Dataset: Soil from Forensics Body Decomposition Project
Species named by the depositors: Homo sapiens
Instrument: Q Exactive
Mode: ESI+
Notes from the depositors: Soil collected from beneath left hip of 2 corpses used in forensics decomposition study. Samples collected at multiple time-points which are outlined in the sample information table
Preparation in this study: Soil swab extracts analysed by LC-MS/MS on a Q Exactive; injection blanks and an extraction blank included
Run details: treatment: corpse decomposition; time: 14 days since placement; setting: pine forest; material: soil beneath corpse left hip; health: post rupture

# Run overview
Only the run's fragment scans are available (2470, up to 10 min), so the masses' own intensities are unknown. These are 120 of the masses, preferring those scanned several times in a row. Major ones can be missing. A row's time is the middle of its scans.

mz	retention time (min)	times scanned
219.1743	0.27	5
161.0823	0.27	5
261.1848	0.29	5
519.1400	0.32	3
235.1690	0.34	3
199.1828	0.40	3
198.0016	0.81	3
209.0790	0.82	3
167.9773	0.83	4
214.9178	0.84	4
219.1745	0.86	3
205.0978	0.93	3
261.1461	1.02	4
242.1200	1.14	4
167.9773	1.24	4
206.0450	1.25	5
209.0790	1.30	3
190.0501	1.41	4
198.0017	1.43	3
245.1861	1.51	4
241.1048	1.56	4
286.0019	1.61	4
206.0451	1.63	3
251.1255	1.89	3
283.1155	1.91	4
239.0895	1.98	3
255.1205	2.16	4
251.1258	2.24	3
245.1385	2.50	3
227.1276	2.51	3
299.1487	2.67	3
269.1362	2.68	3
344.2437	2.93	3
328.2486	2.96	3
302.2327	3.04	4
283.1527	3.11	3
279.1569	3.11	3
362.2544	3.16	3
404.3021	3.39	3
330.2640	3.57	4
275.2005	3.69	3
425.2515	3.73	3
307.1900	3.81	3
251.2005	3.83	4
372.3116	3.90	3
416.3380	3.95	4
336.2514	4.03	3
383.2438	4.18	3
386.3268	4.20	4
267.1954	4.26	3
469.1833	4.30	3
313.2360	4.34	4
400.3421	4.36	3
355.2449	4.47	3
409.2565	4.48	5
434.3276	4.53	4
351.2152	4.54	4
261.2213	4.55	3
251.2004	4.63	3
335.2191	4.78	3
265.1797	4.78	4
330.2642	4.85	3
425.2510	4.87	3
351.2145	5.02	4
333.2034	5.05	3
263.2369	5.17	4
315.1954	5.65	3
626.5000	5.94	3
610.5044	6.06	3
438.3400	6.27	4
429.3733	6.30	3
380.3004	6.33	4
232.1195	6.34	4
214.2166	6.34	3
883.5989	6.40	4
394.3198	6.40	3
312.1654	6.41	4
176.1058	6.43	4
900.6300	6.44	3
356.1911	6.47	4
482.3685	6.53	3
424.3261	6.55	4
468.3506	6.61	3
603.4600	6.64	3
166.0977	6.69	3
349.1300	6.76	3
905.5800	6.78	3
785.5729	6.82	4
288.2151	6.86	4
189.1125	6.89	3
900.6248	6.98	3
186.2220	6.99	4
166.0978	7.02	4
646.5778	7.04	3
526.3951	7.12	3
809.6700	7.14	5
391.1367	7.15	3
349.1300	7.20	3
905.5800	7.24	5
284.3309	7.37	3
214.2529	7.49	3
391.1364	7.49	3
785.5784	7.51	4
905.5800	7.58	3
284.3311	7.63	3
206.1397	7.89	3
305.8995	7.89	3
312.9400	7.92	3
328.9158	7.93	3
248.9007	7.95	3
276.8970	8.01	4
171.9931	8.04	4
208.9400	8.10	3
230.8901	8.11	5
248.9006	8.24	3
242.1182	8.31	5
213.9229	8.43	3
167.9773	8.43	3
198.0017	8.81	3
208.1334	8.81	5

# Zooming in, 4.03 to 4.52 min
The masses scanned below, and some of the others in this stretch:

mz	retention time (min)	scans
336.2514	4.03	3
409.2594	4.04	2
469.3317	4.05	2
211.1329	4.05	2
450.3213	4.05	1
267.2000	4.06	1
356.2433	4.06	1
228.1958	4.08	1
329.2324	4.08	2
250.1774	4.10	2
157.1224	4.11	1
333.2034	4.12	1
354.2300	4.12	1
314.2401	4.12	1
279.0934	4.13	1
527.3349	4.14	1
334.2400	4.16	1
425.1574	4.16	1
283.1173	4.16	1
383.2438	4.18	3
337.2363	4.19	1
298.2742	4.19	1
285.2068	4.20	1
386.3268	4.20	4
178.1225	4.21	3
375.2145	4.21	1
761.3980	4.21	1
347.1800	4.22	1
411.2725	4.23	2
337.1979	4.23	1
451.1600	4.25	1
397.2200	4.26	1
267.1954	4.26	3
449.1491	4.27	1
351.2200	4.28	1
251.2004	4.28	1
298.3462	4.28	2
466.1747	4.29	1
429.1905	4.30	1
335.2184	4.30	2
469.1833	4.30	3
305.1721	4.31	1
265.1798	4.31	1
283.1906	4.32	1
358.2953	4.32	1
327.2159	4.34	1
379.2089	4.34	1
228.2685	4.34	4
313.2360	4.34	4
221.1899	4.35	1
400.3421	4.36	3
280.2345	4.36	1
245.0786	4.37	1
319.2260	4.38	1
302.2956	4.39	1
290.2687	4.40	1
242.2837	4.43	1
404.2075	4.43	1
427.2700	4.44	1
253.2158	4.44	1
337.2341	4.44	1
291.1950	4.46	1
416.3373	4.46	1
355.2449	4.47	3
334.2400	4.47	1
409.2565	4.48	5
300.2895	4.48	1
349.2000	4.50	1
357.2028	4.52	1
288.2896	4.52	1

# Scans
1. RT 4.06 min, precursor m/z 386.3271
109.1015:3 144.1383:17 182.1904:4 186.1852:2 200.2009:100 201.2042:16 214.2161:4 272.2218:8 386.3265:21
Ion formula probably C22H44NO4+. (p = 0.70).
Assigned peaks:
144.1383 C8H18NO+
182.1904 C12H24N+
200.2009 C12H26NO+
272.2218 C15H30NO3+
386.3265 C22H44NO4+ precursor

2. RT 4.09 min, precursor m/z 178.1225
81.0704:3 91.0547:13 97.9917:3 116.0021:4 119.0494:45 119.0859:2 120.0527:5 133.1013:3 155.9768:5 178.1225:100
Composition C11H16NO+; not identified further. (p = 1.00).
Assigned peaks:
81.0704 C6H9+ (loss of C5H7NO)
91.0547 C7H7+ (loss of C4H9NO)
119.0494 C8H7O+ (loss of C3H9N)
119.0859 C9H11+ (loss of C2H5NO)
178.1225 C11H16NO+ precursor

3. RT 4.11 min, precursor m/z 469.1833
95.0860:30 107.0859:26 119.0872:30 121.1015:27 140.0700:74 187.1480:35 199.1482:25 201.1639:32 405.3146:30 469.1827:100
Likely formula C24H30O8 ([M+Na]+, ion C24H30NaO8+). Another ion of the same compound would help confirm this. (p = 0.74).
Assigned peaks:
95.0860 C7H11+
107.0859 C8H11+
187.1480 C14H19+
199.1482 C15H19+
201.1639 C15H21+
469.1827 C24H30NaO8+ precursor

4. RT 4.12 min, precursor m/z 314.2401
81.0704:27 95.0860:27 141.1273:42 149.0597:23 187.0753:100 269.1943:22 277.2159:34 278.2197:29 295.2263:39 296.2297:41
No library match. No formula scored well. Mass differences fit H2O to 296.2297, 2 H2O to 278.2197. Fragments with one fitting formula: 95.0860 C7H11+, 81.0704 C6H9+.

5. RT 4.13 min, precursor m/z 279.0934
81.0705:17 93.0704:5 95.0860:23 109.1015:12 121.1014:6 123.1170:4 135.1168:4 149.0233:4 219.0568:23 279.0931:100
Composition C18H16OP+; not identified further.

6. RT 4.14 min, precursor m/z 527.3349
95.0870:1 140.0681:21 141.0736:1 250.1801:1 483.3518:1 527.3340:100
Composition C30H48NaO6+; not identified further. Another ion of the same compound would help confirm this.

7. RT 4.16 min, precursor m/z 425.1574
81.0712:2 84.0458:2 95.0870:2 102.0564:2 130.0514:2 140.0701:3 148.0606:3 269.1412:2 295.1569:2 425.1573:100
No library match. No formula scored well.

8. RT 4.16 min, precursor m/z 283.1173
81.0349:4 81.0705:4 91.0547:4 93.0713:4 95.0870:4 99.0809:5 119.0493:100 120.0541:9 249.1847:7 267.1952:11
Ion formula probably C14H19O6+. This spectrum alone may not be enough to confirm it. (p = 0.51).
Assigned peaks:
91.0547 C7H7+
99.0809 C6H11O+
119.0493 C8H7O+

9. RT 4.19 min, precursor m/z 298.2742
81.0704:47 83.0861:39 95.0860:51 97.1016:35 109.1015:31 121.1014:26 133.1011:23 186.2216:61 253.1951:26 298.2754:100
Composition C18H36NO2+; not identified further. (p = 0.97).
Chance of each structure for C18H35NO2 [M+H]+:
CCCCCCCCCCCCNC(=O)CCCC(C)=O (in silico), p=0.06
none of these, p=0.94
Assigned peaks:
81.0704 C6H9+
83.0861 C6H11+
95.0860 C7H11+
97.1016 C7H13+
109.1015 C8H13+
186.2216 C12H28N+
298.2754 C18H36NO2+ precursor

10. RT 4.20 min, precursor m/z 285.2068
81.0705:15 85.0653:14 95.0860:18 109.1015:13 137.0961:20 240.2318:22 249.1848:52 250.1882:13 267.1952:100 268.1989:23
Composition C16H29O4+; not identified further. (p = 1.00).
Assigned peaks:
81.0705 C6H9+
85.0653 C5H9O+
95.0860 C7H11+
109.1015 C8H13+
137.0961 C9H13O+
249.1848 C16H25O2+ (loss of 2 H2O)
267.1952 C16H27O3+ (loss of H2O)

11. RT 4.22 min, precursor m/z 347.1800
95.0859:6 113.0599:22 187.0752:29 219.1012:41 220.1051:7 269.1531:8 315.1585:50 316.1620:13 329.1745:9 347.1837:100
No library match. No formula scored well. Fragments with one fitting formula: 95.0859 C7H11+.

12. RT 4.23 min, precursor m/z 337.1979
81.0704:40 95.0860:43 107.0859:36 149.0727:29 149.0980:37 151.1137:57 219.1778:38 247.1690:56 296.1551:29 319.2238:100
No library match. No formula scored well. Fragments with one fitting formula: 107.0859 C8H11+, 95.0860 C7H11+, 81.0704 C6H9+.

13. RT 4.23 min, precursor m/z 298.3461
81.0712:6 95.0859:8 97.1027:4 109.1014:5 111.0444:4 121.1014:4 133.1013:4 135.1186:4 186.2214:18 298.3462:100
Composition C20H44N+; not identified further. A better scan would help confirm this.

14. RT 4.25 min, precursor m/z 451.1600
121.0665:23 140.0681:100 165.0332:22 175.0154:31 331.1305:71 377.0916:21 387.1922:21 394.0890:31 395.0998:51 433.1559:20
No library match. No formula scored well. Mass differences fit C4H8 to 395.0998.

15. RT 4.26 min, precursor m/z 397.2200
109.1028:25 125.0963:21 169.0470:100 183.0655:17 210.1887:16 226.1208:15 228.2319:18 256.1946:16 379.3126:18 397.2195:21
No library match. No formula scored well.

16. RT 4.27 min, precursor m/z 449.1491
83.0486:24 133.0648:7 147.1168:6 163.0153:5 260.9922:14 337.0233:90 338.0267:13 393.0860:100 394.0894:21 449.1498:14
[M+H]+ of C19H30O8P2; best candidate, uncertain: CC(C)(C)c1ccc(OP2(=O)OCC3(COP(=O)(O)OC3)CO2)c(C(C)(C)C)c1. (p = 0.54).
Chance of each structure for C19H30O8P2 [M+H]+:
CC(C)(C)c1ccc(OP2(=O)OCC3(COP(=O)(O)OC3)CO2)c(C(C)(C)C)c1, p=0.54
none of these, p=0.46
Assigned peaks:
83.0486 C5H7O+
133.0648 C9H9O+
147.1168 C11H15+
163.0153 C5H8O4P+
260.9922 C5H11O8P2+
337.0233 C11H15O8P2+
393.0860 C15H23O8P2+ (loss of C4H8)
449.1498 C19H31O8P2+ precursor

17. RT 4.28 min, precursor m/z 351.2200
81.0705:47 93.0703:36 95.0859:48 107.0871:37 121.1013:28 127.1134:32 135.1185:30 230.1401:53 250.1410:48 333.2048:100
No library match. No formula scored well. Fragments with one fitting formula: 95.0859 C7H11+, 93.0703 C7H9+, 81.0705 C6H9+.

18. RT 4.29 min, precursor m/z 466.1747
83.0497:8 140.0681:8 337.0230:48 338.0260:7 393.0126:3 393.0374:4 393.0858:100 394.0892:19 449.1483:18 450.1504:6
Appears at about the same time as scan 16, and together they fit one molecule, C19H30O8P2, as [M+H]+ there and [M+NH4]+ here. The ion is then C19H34NO8P2+.
Assigned peaks:
83.0497 C5H7O+
337.0230 C11H15O8P2+
393.0858 C15H23O8P2+ (loss of C4H11N)
449.1483 C19H31O8P2+ (loss of NH3)

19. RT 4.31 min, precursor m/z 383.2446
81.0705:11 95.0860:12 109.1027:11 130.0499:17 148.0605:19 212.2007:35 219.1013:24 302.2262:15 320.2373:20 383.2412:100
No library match. No formula scored well. Fragments with one fitting formula: 130.0499 C5H8NO3+, 95.0860 C7H11+, 81.0705 C6H9+.

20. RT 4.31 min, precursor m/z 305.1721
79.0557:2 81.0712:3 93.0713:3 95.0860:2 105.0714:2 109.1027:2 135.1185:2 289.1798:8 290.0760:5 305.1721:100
Ion formula probably C16H26NaO4+. Another ion of the same compound would help confirm this.

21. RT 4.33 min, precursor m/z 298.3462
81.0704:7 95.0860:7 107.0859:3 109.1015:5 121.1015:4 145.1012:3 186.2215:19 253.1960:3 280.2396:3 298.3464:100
Ion formula probably C20H44N+.

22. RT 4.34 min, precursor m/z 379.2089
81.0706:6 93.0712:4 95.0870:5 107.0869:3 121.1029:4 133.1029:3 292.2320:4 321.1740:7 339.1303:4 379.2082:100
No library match. No formula scored well. Fragments with one fitting formula: 81.0706 C6H9+.

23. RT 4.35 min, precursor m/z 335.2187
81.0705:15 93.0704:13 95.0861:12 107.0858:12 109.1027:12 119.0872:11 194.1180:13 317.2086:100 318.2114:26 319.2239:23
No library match. No formula scored well. Mass differences fit H2O to 317.2086. Fragments with one fitting formula: 107.0858 C8H11+, 95.0861 C7H11+, 93.0704 C7H9+, 81.0705 C6H9+.

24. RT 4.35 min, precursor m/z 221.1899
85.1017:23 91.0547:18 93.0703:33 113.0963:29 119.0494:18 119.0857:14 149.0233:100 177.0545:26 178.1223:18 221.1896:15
Composition C15H25O+; not identified further.

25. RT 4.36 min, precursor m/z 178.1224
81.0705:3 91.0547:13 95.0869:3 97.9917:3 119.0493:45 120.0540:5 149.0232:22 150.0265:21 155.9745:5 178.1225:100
Composition C11H16NO+; not identified further. A better scan would help confirm this. (p = 0.96).
Assigned peaks:
81.0705 C6H9+ (loss of C5H7NO)
91.0547 C7H7+ (loss of C4H9NO)
119.0493 C8H7O+ (loss of C3H9N)
178.1225 C11H16NO+ precursor

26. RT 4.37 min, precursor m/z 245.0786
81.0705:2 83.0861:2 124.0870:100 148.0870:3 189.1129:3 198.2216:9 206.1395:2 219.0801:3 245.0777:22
Ion formula probably C12H14NaO4+. Another ion of the same compound would help confirm this.

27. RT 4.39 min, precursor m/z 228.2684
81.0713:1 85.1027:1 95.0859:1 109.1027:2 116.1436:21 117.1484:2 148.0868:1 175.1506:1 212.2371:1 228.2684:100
Composition C15H34N+; not identified further. A better scan would help confirm this. (p = 0.96).
Assigned peaks:
116.1436 C7H18N+
212.2371 C14H30N+ (loss of CH4)
228.2684 C15H34N+ precursor

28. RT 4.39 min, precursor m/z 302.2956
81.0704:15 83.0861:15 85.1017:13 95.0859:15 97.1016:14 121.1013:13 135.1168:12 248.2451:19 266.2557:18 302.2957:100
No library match. No formula scored well. Fragments with one fitting formula: 97.1016 C7H13+, 95.0859 C7H11+, 85.1017 C6H13+, 83.0861 C6H11+, 81.0704 C6H9+.

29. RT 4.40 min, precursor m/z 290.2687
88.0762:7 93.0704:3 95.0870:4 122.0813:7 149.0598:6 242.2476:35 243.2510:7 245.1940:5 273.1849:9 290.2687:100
Ion formula probably C16H36NO3+. A better scan would help confirm this. (p = 0.84).
Assigned peaks:
88.0762 C4H10NO+
93.0704 C7H9+
122.0813 C4H12NO3+
242.2476 C15H32NO+ (loss of CH4O2)
290.2687 C16H36NO3+ precursor

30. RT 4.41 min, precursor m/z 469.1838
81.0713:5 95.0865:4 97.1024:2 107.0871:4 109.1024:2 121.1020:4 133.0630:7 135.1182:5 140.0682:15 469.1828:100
Ion formula probably C24H30NaO8+. (p = 0.83).
Assigned peaks:
95.0865 C7H11+
97.1024 C7H13+
109.1024 C8H13+
133.0630 C7H10NaO+
469.1828 C24H30NaO8+ precursor

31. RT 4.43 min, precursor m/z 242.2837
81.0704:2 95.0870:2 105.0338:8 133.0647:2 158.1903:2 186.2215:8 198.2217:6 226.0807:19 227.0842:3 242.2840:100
Composition C16H36N+; not identified further.

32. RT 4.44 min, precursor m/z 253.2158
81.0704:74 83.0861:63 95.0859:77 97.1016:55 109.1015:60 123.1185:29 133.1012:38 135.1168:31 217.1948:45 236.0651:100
Composition C16H29O2+; not identified further. (p = 1.00). Class: Fatty Acyls.
Assigned peaks:
81.0704 C6H9+
83.0861 C6H11+
95.0859 C7H11+
97.1016 C7H13+
109.1015 C8H13+
217.1948 C16H25+ (loss of 2 H2O)

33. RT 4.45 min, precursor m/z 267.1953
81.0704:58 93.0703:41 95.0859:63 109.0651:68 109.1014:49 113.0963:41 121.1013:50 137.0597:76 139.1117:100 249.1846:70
Composition C16H27O3+; not identified further. (p = 0.99).
Assigned peaks:
81.0704 C6H9+
93.0703 C7H9+
95.0859 C7H11+
109.0651 C7H9O+
109.1014 C8H13+
113.0963 C7H13O+
137.0597 C8H9O2+
139.1117 C9H15O+
249.1846 C16H25O2+ (loss of H2O)

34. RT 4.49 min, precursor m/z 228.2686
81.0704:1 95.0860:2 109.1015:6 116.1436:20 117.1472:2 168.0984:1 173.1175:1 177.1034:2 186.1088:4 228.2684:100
Composition C15H34N+; not identified further. (p = 0.95). Class: Organonitrogen compounds. A better scan would help confirm this.
Assigned peaks:
116.1436 C7H18N+
228.2684 C15H34N+ precursor

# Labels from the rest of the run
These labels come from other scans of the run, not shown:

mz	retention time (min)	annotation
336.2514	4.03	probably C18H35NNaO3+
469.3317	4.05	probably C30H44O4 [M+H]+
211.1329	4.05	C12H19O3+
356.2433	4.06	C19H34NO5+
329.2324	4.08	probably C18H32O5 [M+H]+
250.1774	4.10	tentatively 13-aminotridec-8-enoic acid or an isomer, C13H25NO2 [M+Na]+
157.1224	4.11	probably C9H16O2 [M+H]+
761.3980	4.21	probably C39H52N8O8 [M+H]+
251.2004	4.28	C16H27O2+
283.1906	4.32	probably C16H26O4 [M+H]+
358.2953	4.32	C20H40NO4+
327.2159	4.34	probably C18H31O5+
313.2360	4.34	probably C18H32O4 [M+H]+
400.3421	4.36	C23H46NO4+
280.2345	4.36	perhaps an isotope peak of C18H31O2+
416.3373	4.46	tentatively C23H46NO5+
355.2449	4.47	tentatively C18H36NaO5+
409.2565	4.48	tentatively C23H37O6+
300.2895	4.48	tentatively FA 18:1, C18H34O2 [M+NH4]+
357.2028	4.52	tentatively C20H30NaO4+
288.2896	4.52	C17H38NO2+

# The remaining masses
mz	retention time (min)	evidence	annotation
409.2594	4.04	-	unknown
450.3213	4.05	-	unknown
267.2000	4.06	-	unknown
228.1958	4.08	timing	probably [M+H]+ of the molecule that gives 250.1774 (tentatively 13-aminotridec-8-enoic acid or an isomer)
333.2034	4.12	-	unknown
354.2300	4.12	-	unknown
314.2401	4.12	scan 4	unknown
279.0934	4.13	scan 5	probably C18H16OP+
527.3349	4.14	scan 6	probably C30H48NaO6+
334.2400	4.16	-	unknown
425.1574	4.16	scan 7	unknown
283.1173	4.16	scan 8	tentatively C14H19O6+
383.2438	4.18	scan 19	unknown
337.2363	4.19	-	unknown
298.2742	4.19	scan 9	C18H36NO2+
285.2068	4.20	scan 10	C16H29O4+
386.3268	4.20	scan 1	tentatively C22H44NO4+
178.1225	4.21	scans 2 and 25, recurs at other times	C11H16NO+ (perhaps background, or a peak's tail)
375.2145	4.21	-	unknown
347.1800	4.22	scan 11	unknown
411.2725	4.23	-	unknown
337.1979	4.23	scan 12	unknown
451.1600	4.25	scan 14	unknown
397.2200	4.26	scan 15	unknown
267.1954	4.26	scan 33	C16H27O3+
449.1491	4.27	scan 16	tentatively CC(C)(C)c1ccc(OP2(=O)OCC3(COP(=O)(O)OC3)CO2)c(C(C)(C)C)c1, C19H30O8P2 [M+H]+, usually a lab contaminant
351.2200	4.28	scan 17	unknown
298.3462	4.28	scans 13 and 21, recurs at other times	probably C20H44N+ (perhaps background, or a peak's tail)
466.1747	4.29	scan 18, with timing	probably [M+NH4]+ of the molecule that gives 449.1491 (C19H30O8P2), usually a lab contaminant
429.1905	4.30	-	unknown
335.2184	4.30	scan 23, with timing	probably [M+Na]+ of the molecule that gives 313.2360 (C18H32O4)
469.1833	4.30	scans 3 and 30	probably C24H30O8 [M+Na]+
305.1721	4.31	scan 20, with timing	probably [M+Na]+ of the molecule that gives 283.1906 (C16H26O4)
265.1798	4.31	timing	probably [M+H-H2O]+ of the molecule that gives 283.1906 (C16H26O4)
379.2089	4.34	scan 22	unknown
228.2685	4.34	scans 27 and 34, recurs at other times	probably C15H34N+ (perhaps background, or a peak's tail)
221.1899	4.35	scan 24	probably C15H25O+
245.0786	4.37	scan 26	tentatively C12H14NaO4+
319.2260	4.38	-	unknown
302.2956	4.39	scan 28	unknown
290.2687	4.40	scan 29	tentatively C16H36NO3+
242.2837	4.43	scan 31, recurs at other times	probably C16H36N+ (perhaps background, or a peak's tail)
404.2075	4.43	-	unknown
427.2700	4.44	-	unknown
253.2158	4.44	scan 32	C16H29O2+
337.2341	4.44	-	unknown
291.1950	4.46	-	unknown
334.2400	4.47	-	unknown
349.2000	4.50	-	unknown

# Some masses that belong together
- At 4.10 min, 2 masses probably come from one molecule, tentatively 13-aminotridec-8-enoic acid or an isomer (C13H25NO2): 250.1774 [M+Na]+ and 228.1958 [M+H]+.
- At 4.27 min, 2 masses probably come from one molecule, tentatively CC(C)(C)c1ccc(OP2(=O)OCC3(COP(=O)(O)OC3)CO2)c(C(C)(C)C)c1 (C19H30O8P2), usually a lab contaminant: 449.1491 [M+H]+ and 466.1747 [M+NH4]+.
- At 4.32 min, 3 masses probably come from one molecule, C16H26O4: 283.1906 [M+H]+, 305.1721 [M+Na]+ and 265.1798 [M+H-H2O]+.
- At 4.34 min, 2 masses probably come from one molecule, C18H32O4: 313.2360 [M+H]+ and 335.2184 [M+Na]+.